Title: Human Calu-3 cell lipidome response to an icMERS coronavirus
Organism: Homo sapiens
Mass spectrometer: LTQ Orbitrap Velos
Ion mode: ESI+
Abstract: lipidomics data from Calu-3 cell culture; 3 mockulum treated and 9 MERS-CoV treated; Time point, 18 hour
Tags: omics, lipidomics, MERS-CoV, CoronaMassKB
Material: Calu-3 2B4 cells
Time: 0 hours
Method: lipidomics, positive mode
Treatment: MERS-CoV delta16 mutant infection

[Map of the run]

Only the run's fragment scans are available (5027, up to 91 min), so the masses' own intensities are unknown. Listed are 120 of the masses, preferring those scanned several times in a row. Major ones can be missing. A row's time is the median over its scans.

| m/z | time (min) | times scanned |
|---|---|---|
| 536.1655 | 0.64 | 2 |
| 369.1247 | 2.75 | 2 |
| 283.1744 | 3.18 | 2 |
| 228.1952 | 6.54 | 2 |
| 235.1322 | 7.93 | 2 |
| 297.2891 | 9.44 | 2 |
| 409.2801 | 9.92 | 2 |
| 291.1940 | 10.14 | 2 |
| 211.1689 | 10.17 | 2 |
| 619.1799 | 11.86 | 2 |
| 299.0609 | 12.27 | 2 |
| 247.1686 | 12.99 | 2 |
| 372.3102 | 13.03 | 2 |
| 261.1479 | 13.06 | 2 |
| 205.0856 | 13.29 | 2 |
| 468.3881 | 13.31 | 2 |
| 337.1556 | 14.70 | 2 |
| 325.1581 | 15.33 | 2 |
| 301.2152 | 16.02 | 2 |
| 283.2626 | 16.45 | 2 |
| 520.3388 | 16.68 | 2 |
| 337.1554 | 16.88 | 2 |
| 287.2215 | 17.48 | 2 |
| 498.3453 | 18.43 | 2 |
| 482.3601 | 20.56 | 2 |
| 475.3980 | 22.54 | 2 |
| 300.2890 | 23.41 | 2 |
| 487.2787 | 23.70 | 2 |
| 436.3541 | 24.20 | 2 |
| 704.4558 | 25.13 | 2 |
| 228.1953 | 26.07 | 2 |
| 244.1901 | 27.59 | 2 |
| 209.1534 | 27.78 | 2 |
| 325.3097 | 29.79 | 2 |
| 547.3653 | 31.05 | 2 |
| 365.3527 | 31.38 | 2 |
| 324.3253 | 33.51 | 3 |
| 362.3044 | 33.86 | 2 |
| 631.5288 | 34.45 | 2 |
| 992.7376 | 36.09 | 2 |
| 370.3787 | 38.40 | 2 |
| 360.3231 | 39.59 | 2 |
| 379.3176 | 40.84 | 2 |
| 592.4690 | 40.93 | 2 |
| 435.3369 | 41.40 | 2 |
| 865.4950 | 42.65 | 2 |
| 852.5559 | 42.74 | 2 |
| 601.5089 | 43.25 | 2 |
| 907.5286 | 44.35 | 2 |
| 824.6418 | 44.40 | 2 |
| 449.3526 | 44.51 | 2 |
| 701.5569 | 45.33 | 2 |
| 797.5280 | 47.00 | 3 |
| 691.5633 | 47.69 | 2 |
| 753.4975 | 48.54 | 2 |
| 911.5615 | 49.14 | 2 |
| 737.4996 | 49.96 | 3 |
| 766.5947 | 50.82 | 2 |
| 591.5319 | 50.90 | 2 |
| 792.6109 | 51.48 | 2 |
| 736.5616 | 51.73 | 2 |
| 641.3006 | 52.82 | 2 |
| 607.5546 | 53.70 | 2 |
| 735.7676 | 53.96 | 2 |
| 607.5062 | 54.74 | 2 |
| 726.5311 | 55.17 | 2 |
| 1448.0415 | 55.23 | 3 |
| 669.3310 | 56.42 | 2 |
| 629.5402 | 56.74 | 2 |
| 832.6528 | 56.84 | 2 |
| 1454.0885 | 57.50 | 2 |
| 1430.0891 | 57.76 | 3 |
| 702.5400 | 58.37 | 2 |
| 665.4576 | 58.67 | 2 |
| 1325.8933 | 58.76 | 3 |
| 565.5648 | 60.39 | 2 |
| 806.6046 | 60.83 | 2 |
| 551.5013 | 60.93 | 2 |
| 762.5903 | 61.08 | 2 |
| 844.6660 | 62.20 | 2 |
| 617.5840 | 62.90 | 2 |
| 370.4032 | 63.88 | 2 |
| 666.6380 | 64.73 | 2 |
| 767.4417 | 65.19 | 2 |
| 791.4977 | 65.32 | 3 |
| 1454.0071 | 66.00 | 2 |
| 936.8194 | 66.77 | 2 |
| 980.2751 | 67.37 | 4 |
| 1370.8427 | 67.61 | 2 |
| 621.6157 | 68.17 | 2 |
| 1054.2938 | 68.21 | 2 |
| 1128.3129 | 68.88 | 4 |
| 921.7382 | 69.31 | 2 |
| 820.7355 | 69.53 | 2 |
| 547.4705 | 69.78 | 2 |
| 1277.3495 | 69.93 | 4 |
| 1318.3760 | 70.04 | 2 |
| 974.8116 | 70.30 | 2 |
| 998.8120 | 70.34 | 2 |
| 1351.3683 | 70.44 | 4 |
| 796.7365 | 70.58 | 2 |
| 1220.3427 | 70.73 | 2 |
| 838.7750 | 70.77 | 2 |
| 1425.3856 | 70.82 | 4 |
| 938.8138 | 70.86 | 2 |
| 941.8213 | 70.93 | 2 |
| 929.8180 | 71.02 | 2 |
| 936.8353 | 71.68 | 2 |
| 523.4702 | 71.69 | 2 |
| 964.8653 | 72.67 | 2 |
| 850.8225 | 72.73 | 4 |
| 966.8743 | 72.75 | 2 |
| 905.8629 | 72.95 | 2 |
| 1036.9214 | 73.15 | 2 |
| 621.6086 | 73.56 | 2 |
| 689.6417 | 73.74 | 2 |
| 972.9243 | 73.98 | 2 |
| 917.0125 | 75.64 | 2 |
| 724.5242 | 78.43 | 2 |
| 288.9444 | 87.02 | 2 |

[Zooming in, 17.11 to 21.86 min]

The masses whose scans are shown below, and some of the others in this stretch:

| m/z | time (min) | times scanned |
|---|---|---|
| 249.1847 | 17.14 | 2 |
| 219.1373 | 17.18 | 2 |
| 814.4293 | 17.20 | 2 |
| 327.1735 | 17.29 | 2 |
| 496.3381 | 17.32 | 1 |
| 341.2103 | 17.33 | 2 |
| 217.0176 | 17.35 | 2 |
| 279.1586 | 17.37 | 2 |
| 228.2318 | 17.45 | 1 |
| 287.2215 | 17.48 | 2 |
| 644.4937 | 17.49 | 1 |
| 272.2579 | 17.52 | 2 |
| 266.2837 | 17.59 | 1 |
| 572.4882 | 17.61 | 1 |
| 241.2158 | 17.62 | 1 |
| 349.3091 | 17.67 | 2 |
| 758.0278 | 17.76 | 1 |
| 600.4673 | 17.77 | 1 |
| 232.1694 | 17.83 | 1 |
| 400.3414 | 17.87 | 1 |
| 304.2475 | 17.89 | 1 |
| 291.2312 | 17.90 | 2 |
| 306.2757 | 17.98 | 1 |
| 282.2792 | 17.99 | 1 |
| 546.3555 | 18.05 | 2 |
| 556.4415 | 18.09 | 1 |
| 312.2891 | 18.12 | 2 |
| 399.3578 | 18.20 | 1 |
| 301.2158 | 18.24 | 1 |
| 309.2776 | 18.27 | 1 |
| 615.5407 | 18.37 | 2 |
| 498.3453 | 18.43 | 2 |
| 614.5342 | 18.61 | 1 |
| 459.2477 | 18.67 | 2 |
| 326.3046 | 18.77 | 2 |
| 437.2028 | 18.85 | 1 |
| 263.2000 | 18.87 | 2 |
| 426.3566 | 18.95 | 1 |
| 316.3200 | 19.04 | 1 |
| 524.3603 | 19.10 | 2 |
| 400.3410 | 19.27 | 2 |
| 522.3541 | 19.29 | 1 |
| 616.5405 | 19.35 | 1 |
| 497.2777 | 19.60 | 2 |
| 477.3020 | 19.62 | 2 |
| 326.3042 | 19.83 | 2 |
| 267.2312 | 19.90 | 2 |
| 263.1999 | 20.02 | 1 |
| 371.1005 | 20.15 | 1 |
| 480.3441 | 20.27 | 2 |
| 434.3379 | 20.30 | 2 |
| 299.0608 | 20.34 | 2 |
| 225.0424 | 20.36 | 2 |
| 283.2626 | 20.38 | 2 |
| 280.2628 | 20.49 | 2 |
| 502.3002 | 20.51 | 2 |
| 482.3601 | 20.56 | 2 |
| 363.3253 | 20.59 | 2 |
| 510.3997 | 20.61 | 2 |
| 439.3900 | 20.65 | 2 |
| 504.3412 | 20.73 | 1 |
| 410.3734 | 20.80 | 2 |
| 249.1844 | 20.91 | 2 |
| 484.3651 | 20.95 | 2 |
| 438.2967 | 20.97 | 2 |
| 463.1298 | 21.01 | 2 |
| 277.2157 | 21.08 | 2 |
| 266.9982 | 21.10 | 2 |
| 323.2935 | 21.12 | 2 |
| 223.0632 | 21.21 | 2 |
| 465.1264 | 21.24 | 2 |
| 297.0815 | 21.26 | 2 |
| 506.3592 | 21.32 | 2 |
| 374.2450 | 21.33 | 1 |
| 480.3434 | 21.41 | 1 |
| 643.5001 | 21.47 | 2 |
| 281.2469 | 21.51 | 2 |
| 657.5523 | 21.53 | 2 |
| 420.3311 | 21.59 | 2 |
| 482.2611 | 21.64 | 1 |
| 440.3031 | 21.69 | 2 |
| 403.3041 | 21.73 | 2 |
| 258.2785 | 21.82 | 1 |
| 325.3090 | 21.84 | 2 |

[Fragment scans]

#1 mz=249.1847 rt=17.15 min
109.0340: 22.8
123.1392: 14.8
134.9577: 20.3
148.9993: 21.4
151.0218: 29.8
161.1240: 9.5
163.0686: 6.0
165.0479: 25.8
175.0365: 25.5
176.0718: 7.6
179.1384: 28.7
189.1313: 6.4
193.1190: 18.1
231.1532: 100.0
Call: The ion is C16H25O2+. This scan alone may not settle the call. Some main peaks are unassigned, so the spectrum may be mixed.

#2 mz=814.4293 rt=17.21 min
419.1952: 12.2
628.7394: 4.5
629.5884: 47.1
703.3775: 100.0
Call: [M+NH4]+ of C51H56O8; best candidate, uncertain: CC(C)(c1ccc(O)cc1)c1ccc(OCC(O)COc2ccc(C(C)(C)c3ccc(OCC(O)COc4ccc(C(C)(C)c5ccc(O)cc5)cc4)cc3)cc2)cc1. Likely class: Benzene and substituted derivatives. This scan alone may not settle the call.
Candidates for C51H56O8 [M+NH4]+, with the chance of each:
- CC(C)(c1ccc(O)cc1)c1ccc(OCC(O)COc2ccc(C(C)(C)c3ccc(OCC(O)COc4ccc(C(C)(C)c5ccc(O)cc5)cc4)cc3)cc2)cc1, p=0.67
- other, p=0.33
Peak formulas, by exact mass:
- 419.1952 C22H29NO7+•
- 703.3775 C49H51O4+

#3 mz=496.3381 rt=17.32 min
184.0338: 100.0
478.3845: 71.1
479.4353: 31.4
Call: Ion formula probably C24H51NO7P+. This scan alone may not settle the call. Some main peaks are unassigned, so the spectrum may be mixed.

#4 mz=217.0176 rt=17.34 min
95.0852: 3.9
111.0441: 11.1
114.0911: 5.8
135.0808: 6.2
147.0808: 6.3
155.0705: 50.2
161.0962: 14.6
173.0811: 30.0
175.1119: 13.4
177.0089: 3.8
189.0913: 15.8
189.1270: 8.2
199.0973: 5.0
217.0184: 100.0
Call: Low-mass fragments fit 111.0441 C6H7O2+.

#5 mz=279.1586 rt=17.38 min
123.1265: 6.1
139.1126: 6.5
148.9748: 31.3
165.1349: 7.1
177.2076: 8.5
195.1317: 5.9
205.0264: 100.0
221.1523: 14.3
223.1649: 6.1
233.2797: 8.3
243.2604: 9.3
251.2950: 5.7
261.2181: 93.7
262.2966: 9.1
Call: The ion is C16H23O4+. This scan alone may not settle the call. Some main peaks are unassigned, so the spectrum may be mixed.

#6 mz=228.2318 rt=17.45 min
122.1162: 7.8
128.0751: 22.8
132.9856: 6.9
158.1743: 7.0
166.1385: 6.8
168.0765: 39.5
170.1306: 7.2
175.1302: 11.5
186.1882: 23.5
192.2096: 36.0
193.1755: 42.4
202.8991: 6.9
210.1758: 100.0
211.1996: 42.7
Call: Ion formula probably C14H30NO+. This scan alone may not settle the call. Some main peaks are unassigned, so the spectrum may be mixed.

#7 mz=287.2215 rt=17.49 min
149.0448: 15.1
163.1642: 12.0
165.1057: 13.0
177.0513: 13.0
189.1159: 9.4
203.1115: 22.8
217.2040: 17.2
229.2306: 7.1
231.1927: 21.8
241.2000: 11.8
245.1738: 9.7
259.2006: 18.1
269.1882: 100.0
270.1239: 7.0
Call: Ion formula probably C16H31O4+. This scan alone may not settle the call. Some main peaks are unassigned, so the spectrum may be mixed.

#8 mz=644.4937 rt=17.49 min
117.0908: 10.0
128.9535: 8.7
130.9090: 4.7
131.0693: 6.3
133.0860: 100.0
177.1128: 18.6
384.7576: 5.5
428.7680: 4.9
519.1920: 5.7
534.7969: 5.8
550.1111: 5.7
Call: Ion formula probably C32H70NO11+. This scan alone may not settle the call.
Candidates for C32H66O11 [M+NH4]+, with the chance of each:
- CCCCCCCCCCCCOCCOCCOCCOCCOCCOCCOCCOCCOCCOCCO, p=0.36
- other, p=0.64
Peak formulas, by exact mass:
- 117.0908 C6H13O2+
- 133.0860 C6H13O3+
- 177.1128 C8H17O4+

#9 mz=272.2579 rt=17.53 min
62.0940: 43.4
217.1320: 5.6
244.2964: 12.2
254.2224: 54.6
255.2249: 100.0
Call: Ion formula probably C16H34NO2+. Some main peaks are unassigned, so the spectrum may be mixed.

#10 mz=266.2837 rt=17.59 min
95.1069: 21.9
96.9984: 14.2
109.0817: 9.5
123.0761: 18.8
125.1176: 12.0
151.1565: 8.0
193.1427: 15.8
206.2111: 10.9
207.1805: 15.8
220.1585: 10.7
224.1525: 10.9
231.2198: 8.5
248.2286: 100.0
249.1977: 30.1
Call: Ion formula probably C18H36N+. Some main peaks are unassigned, so the spectrum may be mixed.

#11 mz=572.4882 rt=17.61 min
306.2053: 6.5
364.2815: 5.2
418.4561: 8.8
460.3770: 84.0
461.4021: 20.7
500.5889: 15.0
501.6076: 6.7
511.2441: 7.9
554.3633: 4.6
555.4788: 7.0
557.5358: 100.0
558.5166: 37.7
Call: Ion formula probably C33H66NO6+. This scan alone may not settle the call.

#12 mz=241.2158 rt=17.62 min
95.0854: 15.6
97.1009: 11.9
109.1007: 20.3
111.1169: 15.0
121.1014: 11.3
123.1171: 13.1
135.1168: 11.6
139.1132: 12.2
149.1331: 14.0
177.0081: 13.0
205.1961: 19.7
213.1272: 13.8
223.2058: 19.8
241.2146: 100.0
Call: Likely formula C15H28O2 ([M+H]+, ion C15H29O2+).
Peak formulas, by exact mass:
- 95.0854 C7H11+
- 97.1009 C7H13+
- 109.1007 C8H13+
- 111.1169 C8H15+
- 121.1014 C9H13+
- 123.1171 C9H15+
- 205.1961 C15H25+ loss of 2 H2O
- 223.2058 C15H27O+ loss of H2O
- 241.2146 precursor

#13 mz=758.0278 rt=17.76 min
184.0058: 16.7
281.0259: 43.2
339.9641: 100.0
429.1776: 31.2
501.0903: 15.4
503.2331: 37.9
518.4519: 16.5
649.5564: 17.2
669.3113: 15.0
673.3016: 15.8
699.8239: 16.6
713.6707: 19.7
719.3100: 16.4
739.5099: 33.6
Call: Reads as siloxane background ion. This scan alone may not settle the call.

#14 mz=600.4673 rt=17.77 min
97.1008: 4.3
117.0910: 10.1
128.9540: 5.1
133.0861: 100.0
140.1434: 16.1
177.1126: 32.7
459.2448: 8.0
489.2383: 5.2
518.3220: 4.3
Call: Likely Polidocanol, CCCCCCCCCCCCOCCOCCOCCOCCOCCOCCOCCOCCOCCO or a close isomer (C30H62O10, [M+NH4]+). Likely class: Organooxygen compounds.
Peak formulas, by exact mass:
- 97.1008 C7H13+
- 117.0910 C6H13O2+
- 133.0861 C6H13O3+
- 177.1126 C8H17O4+

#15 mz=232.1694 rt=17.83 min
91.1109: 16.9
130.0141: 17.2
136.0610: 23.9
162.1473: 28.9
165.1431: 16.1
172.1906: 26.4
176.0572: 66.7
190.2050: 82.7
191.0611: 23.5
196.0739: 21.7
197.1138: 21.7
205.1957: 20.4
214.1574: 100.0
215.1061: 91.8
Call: Ion formula probably C15H22NO+. This scan alone may not settle the call. Some main peaks are unassigned, so the spectrum may be mixed.

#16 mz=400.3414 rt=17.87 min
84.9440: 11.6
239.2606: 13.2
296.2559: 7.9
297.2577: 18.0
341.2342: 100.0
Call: Ion formula probably C23H46NO4+. Some main peaks are unassigned, so the spectrum may be mixed.

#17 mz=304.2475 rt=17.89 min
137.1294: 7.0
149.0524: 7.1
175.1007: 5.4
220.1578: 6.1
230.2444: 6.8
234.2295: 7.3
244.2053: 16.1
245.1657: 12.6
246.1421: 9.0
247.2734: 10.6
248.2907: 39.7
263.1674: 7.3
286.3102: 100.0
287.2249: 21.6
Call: Ion formula probably C16H34NO4+. This scan alone may not settle the call. Some main peaks are unassigned, so the spectrum may be mixed.

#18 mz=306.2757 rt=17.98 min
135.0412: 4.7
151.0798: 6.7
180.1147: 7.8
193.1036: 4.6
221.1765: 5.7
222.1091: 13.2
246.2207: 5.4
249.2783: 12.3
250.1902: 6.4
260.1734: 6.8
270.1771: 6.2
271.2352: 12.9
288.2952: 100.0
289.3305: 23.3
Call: Ion formula probably C18H37NNaO+. Another ion of the same compound would help confirm this. Some main peaks are unassigned, so the spectrum may be mixed.

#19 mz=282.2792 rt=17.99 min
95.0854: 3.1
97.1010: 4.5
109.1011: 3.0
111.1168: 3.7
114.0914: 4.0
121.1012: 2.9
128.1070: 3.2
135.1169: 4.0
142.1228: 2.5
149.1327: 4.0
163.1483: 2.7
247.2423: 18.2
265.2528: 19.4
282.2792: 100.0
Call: A weak lead: FA 18:1 amide, C18H35NO, [M+H]+.
Peak formulas, by exact mass:
- 95.0854 C7H11+
- 97.1010 C7H13+
- 109.1011 C8H13+
- 111.1168 C8H15+
- 114.0914 C6H12NO+
- 121.1012 C9H13+
- 128.1070 C7H14NO+
- 135.1169 C10H15+
- 142.1228 C8H16NO+
- 149.1327 C11H17+
- 247.2423 C18H31+ loss of H2O + NH3
- 265.2528 C18H33O+ loss of NH3
- 282.2792 precursor

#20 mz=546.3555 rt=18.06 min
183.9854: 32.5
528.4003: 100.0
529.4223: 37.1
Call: The ion is C28H53NO7P+. This scan alone may not settle the call. Some main peaks are unassigned, so the spectrum may be mixed.

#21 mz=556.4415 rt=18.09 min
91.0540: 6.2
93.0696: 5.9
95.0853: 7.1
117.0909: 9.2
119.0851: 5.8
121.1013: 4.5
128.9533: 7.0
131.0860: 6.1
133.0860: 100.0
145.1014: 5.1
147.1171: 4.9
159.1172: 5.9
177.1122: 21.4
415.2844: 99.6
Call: [M+NH4]+ of C28H58O9; a weak lead is Octaethylene glycol monododecyl ether, CCCCCCCCCCCCOCCOCCOCCOCCOCCOCCOCCOCCO or something close to it. Likely class: Organooxygen compounds.
Peak formulas, by exact mass:
- 91.0540 C7H7+
- 93.0696 C7H9+
- 95.0853 C7H11+
- 117.0909 C6H13O2+
- 119.0851 C9H11+
- 121.1013 C9H13+
- 131.0860 C10H11+
- 133.0860 C6H13O3+
- 145.1014 C11H13+
- 147.1171 C11H15+
- 159.1172 C12H15+
- 177.1122 C8H17O4+

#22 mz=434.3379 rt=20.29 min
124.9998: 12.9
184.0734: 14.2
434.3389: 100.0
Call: Likely formula C23H48NO4P ([M+H]+, ion C23H49NO4P+).
Peak formulas, by exact mass:
- 124.9998 C2H6O4P+
- 184.0734 C5H15NO4P+
- 434.3389 precursor

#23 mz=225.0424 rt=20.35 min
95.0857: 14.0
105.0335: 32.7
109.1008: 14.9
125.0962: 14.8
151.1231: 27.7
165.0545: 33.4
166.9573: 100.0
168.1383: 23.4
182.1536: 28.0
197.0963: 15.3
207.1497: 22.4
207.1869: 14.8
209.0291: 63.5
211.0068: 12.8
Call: Unassigned.

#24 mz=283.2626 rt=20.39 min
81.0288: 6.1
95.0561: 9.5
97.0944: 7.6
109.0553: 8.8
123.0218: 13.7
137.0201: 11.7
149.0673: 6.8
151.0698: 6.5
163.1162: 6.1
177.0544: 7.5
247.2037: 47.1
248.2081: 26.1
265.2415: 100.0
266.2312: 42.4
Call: Ion formula probably C18H35O2+. Some main peaks are unassigned, so the spectrum may be mixed.

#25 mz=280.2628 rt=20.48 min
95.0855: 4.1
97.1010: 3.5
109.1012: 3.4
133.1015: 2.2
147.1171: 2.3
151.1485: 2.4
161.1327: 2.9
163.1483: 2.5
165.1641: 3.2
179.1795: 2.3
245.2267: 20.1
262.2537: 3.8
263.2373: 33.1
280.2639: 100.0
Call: Likely the lipid FA 18:2 amide (C18H33NO, [M+H]+).
Peak formulas, by exact mass:
- 95.0855 C7H11+
- 97.1010 C7H13+
- 109.1012 C8H13+
- 133.1015 C10H13+
- 147.1171 C11H15+
- 151.1485 C11H19+
- 163.1483 C12H19+
- 165.1641 C12H21+
- 179.1795 C13H23+
- 245.2267 C18H29+ loss of H2O + NH3
- 262.2537 C18H32N+ loss of H2O
- 263.2373 C18H31O+ loss of NH3
- 280.2639 precursor

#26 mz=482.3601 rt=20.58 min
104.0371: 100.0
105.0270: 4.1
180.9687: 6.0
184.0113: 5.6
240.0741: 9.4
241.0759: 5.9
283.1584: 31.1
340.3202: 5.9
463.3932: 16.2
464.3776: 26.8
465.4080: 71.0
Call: The ion is C24H53NO6P+. This scan alone may not settle the call.

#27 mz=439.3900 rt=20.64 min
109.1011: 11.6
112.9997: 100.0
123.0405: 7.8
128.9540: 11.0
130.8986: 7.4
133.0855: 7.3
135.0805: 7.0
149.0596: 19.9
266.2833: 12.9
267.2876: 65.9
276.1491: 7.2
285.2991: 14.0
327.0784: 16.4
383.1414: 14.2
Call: Low-mass fragments fit 135.0805 C9H11O+, 109.1011 C8H13+.

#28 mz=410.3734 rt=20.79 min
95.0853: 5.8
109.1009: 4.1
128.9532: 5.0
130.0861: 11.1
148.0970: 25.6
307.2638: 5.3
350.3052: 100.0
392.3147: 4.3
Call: Low-mass fragments fit 148.0970 C6H14NO3+, 95.0853 C7H11+. Formula candidates: C24H48N3O2+, score 0.09.

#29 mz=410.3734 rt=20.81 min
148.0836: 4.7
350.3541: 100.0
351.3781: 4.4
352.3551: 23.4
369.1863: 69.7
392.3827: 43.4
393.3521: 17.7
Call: Ion formula probably C24H48N3O2+.

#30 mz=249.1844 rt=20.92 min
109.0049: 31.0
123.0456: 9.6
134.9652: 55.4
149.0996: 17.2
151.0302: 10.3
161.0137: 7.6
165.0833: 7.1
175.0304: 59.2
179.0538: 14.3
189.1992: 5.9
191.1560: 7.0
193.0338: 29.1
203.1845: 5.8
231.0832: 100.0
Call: The ion is C16H25O2+. This scan alone may not settle the call. Some main peaks are unassigned, so the spectrum may be mixed.

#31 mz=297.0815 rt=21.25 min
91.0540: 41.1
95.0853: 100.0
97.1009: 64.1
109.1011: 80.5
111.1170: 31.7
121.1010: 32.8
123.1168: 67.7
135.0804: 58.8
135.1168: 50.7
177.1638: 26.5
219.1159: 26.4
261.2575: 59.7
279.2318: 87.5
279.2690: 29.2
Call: Low-mass fragments fit 95.0853 C7H11+, 91.0540 C7H7+.

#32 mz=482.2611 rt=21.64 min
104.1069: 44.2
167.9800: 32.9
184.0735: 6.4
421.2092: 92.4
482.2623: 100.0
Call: Low-mass fragments fit 104.1069 C5H14NO+. Formula candidates: C25H37N3NaO5+, score 0.12.

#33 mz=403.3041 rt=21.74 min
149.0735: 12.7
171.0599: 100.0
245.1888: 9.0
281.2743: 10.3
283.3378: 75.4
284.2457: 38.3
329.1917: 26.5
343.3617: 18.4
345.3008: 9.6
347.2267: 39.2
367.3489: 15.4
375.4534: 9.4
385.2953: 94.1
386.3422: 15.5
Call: Ion formula probably C22H43O6+. Some main peaks are unassigned, so the spectrum may be mixed.

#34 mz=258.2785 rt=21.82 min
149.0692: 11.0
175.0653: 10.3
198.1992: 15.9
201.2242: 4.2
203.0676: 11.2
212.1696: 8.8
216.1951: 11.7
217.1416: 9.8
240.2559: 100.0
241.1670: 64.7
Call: Ion formula probably C16H36NO+. Some main peaks are unassigned, so the spectrum may be mixed.

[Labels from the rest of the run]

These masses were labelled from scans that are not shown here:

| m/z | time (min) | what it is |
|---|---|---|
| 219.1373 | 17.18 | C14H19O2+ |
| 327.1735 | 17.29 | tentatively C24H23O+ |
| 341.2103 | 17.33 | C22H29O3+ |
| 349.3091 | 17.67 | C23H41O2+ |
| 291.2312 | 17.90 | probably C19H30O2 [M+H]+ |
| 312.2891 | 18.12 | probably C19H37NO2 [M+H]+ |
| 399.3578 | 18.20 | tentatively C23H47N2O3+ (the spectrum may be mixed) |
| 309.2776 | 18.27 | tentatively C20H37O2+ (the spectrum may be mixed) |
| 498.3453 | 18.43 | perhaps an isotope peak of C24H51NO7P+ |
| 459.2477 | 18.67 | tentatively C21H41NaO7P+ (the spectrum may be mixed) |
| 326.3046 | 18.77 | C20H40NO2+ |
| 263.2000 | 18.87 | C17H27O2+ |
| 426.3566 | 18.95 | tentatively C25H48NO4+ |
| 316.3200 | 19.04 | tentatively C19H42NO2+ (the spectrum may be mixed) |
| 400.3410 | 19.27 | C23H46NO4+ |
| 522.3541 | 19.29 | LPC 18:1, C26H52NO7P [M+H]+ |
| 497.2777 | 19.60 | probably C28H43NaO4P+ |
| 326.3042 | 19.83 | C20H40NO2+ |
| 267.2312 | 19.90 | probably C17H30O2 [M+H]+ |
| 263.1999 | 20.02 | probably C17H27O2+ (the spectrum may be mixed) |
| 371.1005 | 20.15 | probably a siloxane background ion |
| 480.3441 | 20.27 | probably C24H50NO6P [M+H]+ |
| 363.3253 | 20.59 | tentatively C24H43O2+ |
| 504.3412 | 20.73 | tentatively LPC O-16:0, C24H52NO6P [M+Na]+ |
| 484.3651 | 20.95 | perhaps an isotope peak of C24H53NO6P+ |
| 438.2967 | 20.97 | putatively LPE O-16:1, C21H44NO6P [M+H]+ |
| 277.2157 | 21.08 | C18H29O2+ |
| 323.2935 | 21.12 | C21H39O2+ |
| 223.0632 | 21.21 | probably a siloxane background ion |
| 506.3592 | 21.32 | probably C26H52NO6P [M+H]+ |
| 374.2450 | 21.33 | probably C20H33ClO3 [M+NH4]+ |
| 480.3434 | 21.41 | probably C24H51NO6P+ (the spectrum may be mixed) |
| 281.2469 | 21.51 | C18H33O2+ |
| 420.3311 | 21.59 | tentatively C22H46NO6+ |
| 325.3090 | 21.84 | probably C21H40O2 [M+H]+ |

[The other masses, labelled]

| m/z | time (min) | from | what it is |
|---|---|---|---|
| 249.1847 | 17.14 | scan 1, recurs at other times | probably C16H25O2+ (the spectrum may be mixed) (perhaps background, or a peak's tail) |
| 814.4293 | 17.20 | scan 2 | tentatively CC(C)(c1ccc(O)cc1)c1ccc(OCC(O)COc2ccc(C(C)(C)c3ccc(OCC(O)COc4ccc(C(C)(C)c5ccc(O)cc5)cc4)cc3)cc2)cc1, C51H56O8 [M+NH4]+, usually a lab contaminant |
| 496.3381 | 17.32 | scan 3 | tentatively C24H51NO7P+ (the spectrum may be mixed) |
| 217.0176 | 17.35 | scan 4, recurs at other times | unlabelled (perhaps background, or a peak's tail) |
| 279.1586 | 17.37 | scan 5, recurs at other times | probably C16H23O4+ (the spectrum may be mixed) (perhaps background, or a peak's tail) |
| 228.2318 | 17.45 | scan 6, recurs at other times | tentatively C14H30NO+ (the spectrum may be mixed) (perhaps background, or a peak's tail) |
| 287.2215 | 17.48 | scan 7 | tentatively C16H31O4+ (the spectrum may be mixed) |
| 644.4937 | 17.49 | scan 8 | tentatively C32H70NO11+ |
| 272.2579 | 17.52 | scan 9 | tentatively C16H34NO2+ (the spectrum may be mixed) |
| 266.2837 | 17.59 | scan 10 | tentatively C18H36N+ (the spectrum may be mixed) |
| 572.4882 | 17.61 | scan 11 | tentatively C33H66NO6+ |
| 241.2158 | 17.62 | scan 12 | probably C15H28O2 [M+H]+ |
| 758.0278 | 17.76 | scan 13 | probably a siloxane background ion |
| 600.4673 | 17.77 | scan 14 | likely Polidocanol or an isomer, C30H62O10 [M+NH4]+, usually a lab contaminant |
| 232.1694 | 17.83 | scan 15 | tentatively C15H22NO+ (the spectrum may be mixed) |
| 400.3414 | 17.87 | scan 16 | tentatively C23H46NO4+ (the spectrum may be mixed) |
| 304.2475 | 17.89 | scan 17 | tentatively C16H34NO4+ (the spectrum may be mixed) |
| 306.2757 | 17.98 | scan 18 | tentatively C18H37NNaO+ (the spectrum may be mixed) |
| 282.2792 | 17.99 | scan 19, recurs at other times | tentatively FA 18:1 amide, C18H35NO [M+H]+, usually a lab contaminant (perhaps background, or a peak's tail) |
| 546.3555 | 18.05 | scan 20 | probably C28H53NO7P+ (the spectrum may be mixed) |
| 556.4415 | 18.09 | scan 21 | tentatively Octaethylene glycol monododecyl ether or an isomer, C28H58O9 [M+NH4]+, usually a lab contaminant |
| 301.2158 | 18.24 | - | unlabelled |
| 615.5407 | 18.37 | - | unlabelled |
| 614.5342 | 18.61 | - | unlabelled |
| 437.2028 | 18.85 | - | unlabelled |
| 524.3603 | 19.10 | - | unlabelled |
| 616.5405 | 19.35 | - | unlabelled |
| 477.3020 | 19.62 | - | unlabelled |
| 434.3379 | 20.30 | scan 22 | probably C23H48NO4P [M+H]+ |
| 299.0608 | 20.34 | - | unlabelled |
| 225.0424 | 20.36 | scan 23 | unlabelled |
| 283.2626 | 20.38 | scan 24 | tentatively C18H35O2+ (the spectrum may be mixed) |
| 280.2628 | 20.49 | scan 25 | likely FA 18:2 amide, C18H33NO [M+H]+ |
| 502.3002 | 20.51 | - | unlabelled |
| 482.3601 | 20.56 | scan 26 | probably C24H53NO6P+ |
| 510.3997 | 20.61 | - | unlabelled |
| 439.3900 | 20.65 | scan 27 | unlabelled |
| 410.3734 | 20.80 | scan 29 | tentatively C24H48N3O2+ |
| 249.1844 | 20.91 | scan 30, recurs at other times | probably C16H25O2+ (the spectrum may be mixed) (perhaps background, or a peak's tail) |
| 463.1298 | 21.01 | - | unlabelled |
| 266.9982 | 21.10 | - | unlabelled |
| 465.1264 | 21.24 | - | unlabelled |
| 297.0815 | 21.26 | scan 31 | unlabelled |
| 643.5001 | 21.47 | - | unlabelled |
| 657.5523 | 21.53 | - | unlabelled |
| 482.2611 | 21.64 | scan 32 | unlabelled |
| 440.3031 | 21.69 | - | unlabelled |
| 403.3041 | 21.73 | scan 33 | tentatively C22H43O6+ (the spectrum may be mixed) |
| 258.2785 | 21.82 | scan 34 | tentatively C16H36NO+ (the spectrum may be mixed) |